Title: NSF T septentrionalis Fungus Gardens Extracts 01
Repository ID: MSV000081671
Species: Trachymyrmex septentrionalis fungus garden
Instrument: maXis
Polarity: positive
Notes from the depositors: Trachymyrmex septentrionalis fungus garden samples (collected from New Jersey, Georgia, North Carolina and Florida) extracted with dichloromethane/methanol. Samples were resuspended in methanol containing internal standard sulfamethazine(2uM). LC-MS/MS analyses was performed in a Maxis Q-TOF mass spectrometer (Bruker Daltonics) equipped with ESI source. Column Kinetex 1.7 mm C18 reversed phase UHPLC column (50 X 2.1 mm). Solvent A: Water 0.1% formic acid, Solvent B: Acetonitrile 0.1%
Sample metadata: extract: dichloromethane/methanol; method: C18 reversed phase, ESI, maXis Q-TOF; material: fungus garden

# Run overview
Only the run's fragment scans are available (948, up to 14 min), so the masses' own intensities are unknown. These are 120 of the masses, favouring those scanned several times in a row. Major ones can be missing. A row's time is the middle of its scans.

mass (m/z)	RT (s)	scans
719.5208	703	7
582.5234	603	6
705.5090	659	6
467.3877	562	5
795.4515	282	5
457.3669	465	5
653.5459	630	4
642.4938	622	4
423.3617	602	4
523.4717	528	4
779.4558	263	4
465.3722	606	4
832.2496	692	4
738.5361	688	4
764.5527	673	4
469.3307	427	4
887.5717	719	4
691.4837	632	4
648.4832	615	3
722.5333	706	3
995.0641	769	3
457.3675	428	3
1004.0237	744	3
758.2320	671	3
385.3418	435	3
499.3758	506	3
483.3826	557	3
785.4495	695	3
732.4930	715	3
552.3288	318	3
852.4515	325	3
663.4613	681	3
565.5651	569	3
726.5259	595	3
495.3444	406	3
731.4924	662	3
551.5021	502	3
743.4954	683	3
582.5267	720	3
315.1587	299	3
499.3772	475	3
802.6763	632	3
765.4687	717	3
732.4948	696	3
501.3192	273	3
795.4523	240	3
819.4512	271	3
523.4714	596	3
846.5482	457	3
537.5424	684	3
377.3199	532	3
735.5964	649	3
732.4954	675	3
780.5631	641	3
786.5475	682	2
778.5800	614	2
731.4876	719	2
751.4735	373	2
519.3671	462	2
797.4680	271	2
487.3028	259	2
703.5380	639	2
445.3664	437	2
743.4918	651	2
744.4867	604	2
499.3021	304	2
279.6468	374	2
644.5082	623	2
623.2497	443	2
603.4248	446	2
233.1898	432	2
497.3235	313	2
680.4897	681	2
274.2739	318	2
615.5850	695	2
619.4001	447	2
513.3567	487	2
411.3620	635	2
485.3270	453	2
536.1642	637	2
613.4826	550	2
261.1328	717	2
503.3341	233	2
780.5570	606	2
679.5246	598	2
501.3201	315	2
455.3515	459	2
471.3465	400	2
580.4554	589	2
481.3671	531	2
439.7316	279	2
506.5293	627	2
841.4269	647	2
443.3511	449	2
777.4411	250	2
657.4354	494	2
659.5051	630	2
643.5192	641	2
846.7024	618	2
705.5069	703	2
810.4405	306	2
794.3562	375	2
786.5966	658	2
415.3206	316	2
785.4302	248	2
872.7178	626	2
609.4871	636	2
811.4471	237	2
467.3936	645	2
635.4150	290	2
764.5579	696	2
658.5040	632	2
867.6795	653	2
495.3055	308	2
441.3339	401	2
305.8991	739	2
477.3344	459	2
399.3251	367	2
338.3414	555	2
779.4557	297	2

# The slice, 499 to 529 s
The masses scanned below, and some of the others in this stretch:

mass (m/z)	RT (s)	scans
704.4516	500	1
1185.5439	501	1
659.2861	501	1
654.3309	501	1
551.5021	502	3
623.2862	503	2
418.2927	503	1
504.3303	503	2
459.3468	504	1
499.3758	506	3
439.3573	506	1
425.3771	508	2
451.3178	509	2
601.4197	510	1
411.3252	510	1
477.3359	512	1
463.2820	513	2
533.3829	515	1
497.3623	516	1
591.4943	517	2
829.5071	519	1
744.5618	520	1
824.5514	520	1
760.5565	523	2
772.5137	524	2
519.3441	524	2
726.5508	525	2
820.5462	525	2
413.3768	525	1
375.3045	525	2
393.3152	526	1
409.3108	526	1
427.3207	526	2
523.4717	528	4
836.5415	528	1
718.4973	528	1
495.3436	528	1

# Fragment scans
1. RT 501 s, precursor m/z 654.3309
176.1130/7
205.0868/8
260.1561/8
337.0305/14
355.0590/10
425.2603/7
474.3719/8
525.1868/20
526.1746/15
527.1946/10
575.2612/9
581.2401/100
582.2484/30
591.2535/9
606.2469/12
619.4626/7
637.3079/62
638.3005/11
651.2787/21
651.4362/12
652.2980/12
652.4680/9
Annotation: Tentative composition C33H54NO8P2+. This spectrum alone may not be enough to confirm it.

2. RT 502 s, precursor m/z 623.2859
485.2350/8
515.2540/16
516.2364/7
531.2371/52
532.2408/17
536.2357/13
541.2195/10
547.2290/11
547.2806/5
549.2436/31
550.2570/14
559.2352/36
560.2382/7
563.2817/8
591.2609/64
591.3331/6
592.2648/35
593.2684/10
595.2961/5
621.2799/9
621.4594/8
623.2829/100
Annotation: Tentative composition C36H39N4O6+. This scan alone may not settle the call. Confidence 0.83.
Chance of each structure for C36H38N4O6 [M+H]+:
13% C=Cc1c2[nH]c(c1C)C=C1NC(=C3c4[nH]c(c(C)c4C(=O)C3C(=O)OC)C=c3[nH]c(c(C=O)c3CC)=C2)C(CCC(=O)OC)C1C
10% COC(=O)CCC1=C(C)C2=NC1=CC1=NC(=CC3=NC(=Cc4[nH]c(c(=C(C)O)c4C)=C2)C(C(C)=O)=C3C)C(C)=C1CCC(=O)OC
4% COC(=O)CCC1=C(C)c2cc3[nH]c(cc4nc(cc5[nH]c(cc1n2)c(CCC(=O)OC)c5C)C(C1CO1)=C4C)c(C1CO1)c3C
73% something else
Peak assignments:
623.2829 = C36H39N4O6+ precursor
592.2648 = C35H36N4O5+•
591.2609 = C35H35N4O5+
559.2352 = C34H31N4O4+
550.2570 = C35H36NO5+
541.2195 = C31H31N3O6+•
531.2371 = C33H31N4O3+
516.2364 = C31H34NO6+
515.2540 = C31H35N2O5+

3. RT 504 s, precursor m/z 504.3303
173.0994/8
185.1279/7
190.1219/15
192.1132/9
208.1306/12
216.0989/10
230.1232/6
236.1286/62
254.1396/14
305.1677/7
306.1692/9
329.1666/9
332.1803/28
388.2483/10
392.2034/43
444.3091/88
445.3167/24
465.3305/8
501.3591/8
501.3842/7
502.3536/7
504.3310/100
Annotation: Ion C27H47NNaO6+, likely [M+Na]+ of C27H47NO6; structure open. This scan alone may not settle the call. Confidence 0.84.
Peak assignments:
504.3310 = C27H47NNaO6+ precursor
444.3091 = C25H43NNaO4+
392.2034 = C19H31NNaO6+
306.1692 = C17H24NO4+
254.1396 = C13H20NO4+
236.1286 = C13H18NO3+
216.0989 = C11H15NNaO2+
208.1306 = C10H19NNaO2+
190.1219 = C12H16NO+

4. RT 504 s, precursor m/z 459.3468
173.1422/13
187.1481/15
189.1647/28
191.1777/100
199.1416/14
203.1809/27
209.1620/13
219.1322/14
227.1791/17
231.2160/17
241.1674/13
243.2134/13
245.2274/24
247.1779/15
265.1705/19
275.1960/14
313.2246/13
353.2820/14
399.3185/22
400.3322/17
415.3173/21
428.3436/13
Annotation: Tentative composition C29H47O4+.

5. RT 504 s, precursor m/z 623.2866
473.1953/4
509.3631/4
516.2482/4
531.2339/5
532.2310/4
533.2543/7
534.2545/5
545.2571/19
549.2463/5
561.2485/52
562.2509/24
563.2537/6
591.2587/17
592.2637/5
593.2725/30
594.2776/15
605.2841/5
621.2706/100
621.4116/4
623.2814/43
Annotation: Tentative composition C36H39N4O6+. This scan alone may not settle the call.

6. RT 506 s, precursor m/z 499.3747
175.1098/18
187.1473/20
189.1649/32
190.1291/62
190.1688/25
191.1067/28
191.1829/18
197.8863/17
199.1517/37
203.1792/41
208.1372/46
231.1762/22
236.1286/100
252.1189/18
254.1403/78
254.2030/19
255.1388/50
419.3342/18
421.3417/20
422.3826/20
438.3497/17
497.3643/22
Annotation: Comes out with scan 3, and the two masses fit one molecule, C27H47NO6, as [M+Na]+ there and [M+NH4]+ here. Going by this scan only: Tentative composition C30H52NaO4+.

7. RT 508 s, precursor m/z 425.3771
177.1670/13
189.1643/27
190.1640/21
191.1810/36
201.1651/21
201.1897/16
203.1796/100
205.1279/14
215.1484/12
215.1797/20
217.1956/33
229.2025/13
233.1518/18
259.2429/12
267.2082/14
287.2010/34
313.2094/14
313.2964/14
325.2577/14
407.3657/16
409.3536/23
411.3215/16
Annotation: The ion is C30H49O+.

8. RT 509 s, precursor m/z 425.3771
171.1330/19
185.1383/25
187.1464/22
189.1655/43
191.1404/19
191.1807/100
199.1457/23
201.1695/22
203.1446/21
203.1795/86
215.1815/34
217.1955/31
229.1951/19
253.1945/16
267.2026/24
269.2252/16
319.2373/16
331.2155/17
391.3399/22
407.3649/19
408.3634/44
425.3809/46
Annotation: The ion is C30H49O+.

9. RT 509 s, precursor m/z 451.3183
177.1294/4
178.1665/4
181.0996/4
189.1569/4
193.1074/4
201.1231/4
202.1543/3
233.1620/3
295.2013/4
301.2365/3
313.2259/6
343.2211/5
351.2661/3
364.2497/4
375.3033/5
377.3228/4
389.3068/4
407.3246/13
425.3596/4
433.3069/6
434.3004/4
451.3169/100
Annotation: Losses from the precursor: H2O to 433.3069. Ranked ion formulas (unconfirmed): C25H43N2O5+ 0.14. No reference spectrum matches.

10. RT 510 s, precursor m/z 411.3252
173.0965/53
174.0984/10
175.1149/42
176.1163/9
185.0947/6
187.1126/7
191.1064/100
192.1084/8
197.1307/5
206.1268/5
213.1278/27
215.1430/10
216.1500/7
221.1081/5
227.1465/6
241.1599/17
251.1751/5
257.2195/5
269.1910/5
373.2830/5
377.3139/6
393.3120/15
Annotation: The ion is C28H43O2+. Confidence 0.98. Class: Steroids and steroid derivatives. This scan alone may not settle the call.
Peak assignments:
269.1910 = C19H25O+
215.1430 = C15H19O+
213.1278 = C15H17O+
191.1064 = C12H15O2+
173.0965 = C12H13O+

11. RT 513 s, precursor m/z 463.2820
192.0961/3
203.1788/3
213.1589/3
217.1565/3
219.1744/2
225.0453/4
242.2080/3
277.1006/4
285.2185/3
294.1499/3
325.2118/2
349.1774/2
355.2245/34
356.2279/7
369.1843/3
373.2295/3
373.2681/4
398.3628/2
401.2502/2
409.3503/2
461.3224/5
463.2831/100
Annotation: Tentative composition C28H40NaO4+. Confidence 0.55.
Chance of each structure for C28H40O4 [M+Na]+:
19% Jiangxienone, CC(C)C(C)C=CC(C)C1CCC2C(=CC(=O)OC3(C)CCC=CC3=O)C(=O)CCC21C
81% something else
Peak assignments:
463.2831 = C28H40NaO4+ precursor
355.2245 = C21H32NaO3+
349.1774 = C21H26NaO3+
285.2185 = C18H30NaO+
219.1744 = C15H23O+
217.1565 = C13H22NaO+
203.1788 = C15H23+

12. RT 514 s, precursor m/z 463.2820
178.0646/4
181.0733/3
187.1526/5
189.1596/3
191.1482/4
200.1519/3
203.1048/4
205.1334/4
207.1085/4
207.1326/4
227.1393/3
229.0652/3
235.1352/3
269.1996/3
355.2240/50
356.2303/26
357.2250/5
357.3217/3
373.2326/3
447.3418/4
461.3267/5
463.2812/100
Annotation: Tentative composition C28H40NaO4+. Confidence 0.59.
Chance of each structure for C28H40O4 [M+Na]+:
16% Jiangxienone, CC(C)C(C)C=CC(C)C1CCC2C(=CC(=O)OC3(C)CCC=CC3=O)C(=O)CCC21C
84% something else
Peak assignments:
463.2812 = C28H40NaO4+ precursor
356.2303 = C21H33NaO3+•
355.2240 = C21H32NaO3+
203.1048 = C11H16NaO2+

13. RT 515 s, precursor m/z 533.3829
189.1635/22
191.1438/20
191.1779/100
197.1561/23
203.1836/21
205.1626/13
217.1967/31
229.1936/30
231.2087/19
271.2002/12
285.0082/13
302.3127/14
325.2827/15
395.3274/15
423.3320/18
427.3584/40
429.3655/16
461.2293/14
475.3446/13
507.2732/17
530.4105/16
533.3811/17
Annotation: Tentative composition C32H53O6+.

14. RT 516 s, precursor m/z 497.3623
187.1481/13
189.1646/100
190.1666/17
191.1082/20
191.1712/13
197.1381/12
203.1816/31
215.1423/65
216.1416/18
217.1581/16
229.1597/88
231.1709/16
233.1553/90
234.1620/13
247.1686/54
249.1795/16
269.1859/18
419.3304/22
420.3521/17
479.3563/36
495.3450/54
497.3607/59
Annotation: Tentative composition C32H49O4+. This spectrum alone may not be enough to confirm it.

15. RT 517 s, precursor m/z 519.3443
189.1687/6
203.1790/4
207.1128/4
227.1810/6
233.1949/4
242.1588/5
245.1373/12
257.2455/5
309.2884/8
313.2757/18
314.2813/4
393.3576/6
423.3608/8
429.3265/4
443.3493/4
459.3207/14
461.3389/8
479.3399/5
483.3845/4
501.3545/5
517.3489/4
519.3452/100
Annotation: The ion is C32H48NaO4+. Another ion of the same compound would help confirm this.

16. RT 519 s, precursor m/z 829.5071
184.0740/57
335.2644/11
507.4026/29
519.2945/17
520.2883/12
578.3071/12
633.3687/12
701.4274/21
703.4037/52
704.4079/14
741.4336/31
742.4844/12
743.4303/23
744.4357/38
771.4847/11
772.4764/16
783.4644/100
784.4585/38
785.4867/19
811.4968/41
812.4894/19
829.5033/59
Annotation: Losses from the precursor: H2O to 811.4968, C2H6O to 783.4644. Formula: undetermined. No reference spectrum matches.

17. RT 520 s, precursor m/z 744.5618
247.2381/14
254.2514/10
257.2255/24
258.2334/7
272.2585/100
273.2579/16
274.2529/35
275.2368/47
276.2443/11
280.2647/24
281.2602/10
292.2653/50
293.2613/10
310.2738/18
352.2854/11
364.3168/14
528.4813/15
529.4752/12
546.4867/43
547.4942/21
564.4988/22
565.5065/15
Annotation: Likely the lipid HexCer 35:2;O4 (C41H77NO10, [M+H]+). Confidence 0.89.
Peak assignments:
564.4988 = C35H66NO4+
547.4942 = C32H67O6+
546.4867 = C35H64NO3+
352.2854 = C21H38NO3+
310.2738 = C19H36NO2+
276.2443 = C19H32O+•
275.2368 = C19H31O+
274.2529 = C19H32N+
273.2579 = C20H33+
272.2585 = C16H34NO2+
257.2255 = C19H29+

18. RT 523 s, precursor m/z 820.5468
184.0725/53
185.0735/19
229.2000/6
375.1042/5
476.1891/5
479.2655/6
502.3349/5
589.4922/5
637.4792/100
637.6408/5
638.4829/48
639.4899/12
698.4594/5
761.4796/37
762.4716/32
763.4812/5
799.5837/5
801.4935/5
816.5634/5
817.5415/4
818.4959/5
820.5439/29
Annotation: Ion C44H80NNaO9P+, likely [M+Na]+ of C44H80NO9P; structure open. Confidence 0.89. Class: Glycerophospholipids.

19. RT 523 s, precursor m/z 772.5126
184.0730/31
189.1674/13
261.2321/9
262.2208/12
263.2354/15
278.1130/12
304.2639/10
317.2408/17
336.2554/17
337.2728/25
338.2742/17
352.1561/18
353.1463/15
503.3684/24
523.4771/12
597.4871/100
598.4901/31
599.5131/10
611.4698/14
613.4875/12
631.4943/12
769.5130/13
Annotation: Tentative composition C41H75NO10P+. This scan alone may not settle the call. Confidence 0.81.
Peak assignments:
631.4943 = C39H67O6+
599.5131 = C36H72O4P+
337.2728 = C21H37O3+
304.2639 = C20H34NO+
263.2354 = C18H31O+
184.0730 = C5H15NO4P+

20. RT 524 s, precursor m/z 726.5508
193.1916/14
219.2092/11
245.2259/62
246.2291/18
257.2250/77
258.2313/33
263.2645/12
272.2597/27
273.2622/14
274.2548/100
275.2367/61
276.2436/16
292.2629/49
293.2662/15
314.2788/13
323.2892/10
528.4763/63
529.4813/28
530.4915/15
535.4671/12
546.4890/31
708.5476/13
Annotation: Elutes with scan 17, and together they fit one molecule, C41H77NO10, as [M+H]+ there and [M+H-H2O]+ here. So this ion is probably C41H76NO9+.
Peak assignments:
546.4890 = C35H64NO3+
530.4915 = C35H64NO2+
528.4763 = C35H62NO2+
292.2629 = C19H34NO+
276.2436 = C19H32O+•
275.2367 = C19H31O+
257.2250 = C19H29+
245.2259 = C18H29+

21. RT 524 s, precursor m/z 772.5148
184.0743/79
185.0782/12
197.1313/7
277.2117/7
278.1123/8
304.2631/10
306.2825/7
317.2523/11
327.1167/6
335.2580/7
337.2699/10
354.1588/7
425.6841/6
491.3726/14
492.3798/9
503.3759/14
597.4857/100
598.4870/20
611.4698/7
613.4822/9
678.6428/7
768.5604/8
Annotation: Tentative composition C41H75NO10P+. This scan alone may not settle the call.

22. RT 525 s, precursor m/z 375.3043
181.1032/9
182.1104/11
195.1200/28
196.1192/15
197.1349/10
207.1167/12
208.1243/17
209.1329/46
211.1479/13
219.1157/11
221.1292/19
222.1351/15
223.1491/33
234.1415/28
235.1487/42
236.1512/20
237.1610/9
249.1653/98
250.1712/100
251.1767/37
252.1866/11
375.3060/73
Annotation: Tentative composition C28H39+. This scan alone may not settle the call.

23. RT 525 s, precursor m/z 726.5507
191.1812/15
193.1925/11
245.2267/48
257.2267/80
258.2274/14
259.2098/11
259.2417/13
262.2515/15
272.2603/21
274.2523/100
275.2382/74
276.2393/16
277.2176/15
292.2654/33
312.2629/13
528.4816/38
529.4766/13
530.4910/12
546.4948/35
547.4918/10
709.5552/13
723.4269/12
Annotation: Appears at about the same time as scan 17, and the two masses fit one molecule, C41H77NO10, as [M+H]+ there and [M+H-H2O]+ here. That would make the ion C41H76NO9+.

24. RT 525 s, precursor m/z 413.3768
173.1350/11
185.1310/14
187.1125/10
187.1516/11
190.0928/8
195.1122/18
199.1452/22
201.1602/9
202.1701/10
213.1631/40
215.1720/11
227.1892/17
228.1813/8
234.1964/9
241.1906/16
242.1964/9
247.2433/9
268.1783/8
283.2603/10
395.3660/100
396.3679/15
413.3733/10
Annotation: The ion is C29H49O+. Confidence 0.97.
Chance of each structure for C29H48O [M+H]+:
9% 4,4-dimethyl-8,14-cholestadien-3beta-ol, CC(C)CCCC(C)C1CC=C2C3=C(CCC21C)C1(C)CCC(O)C(C)(C)C1CC3
7% CC(C)CCCC(C)C1CCC2(C)C3=CCC4C(C)C(O)CCC4(C)C3=CCC12C
4% CC(C)CCCC(C)C1CCC2C3=CC=C4C(C)(C)C(O)CCC4(C)C3CCC21C
80% something else
Peak assignments:
413.3733 = C29H49O+ precursor
395.3660 = C29H47+
213.1631 = C16H21+
187.1125 = C13H15O+

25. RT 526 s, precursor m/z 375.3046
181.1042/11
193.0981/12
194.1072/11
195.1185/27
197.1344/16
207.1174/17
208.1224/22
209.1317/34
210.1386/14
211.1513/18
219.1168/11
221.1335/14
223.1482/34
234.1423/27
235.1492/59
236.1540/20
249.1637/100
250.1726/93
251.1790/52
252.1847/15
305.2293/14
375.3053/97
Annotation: Tentative composition C28H39+. Possibly formed in the source. Confidence 0.78.
Peak assignments:
375.3053 = C28H39+ precursor
251.1790 = C19H23+
250.1726 = C19H22+•
249.1637 = C19H21+
223.1482 = C17H19+
219.1168 = C17H15+
209.1317 = C16H17+
207.1174 = C16H15+

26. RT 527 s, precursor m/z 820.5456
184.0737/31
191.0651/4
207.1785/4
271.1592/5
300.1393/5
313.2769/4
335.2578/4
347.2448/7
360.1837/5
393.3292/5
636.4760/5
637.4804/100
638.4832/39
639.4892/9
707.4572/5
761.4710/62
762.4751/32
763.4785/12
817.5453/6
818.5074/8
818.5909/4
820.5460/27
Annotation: Ion C44H80NNaO9P+, likely [M+Na]+ of C44H80NO9P; structure open. Confidence 0.86. Class: Glycerophospholipids.
Peak assignments:
820.5460 = C44H80NNaO9P+ precursor
761.4710 = C41H71NaO9P+
335.2578 = C21H35O3+
300.1393 = C21H18NO+

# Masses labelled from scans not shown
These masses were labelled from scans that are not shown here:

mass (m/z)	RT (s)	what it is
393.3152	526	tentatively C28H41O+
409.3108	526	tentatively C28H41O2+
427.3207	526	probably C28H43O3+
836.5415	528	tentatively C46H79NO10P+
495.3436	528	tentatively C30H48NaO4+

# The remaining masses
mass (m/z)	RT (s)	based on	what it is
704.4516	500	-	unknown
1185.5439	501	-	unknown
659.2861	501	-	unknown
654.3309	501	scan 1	tentatively C33H54NO8P2+
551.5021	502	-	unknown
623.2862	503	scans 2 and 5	tentatively C36H39N4O6+
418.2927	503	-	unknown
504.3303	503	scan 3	probably C27H47NO6 [M+Na]+
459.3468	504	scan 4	tentatively C29H47O4+
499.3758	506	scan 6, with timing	tentatively C30H52NaO4+, though it may just be [M+NH4]+ of the molecule that gives 504.3303 (C27H47NO6)
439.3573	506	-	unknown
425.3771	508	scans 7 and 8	probably C30H49O+
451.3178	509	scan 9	unknown
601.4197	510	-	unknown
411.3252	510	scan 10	probably C28H43O2+
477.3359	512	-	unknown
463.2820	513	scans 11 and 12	tentatively C28H40NaO4+
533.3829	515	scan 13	tentatively C32H53O6+
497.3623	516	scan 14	tentatively C32H49O4+
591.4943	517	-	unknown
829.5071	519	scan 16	unknown
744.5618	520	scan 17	likely HexCer 35:2;O4, C41H77NO10 [M+H]+
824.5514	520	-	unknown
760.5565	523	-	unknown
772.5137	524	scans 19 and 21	tentatively C41H75NO10P+
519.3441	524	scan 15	probably C32H48NaO4+
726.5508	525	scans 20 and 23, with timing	probably [M+H-H2O]+ of the molecule that gives 744.5618 (likely HexCer 35:2;O4)
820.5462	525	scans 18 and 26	probably C44H80NO9P [M+Na]+
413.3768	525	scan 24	C29H49O+
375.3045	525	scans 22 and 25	tentatively C28H39+
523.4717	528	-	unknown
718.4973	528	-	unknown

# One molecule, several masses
- At 520 s, 2 masses probably come from one molecule, likely HexCer 35:2;O4 (C41H77NO10): 744.5618 [M+H]+ and 726.5508 [M+H-H2O]+.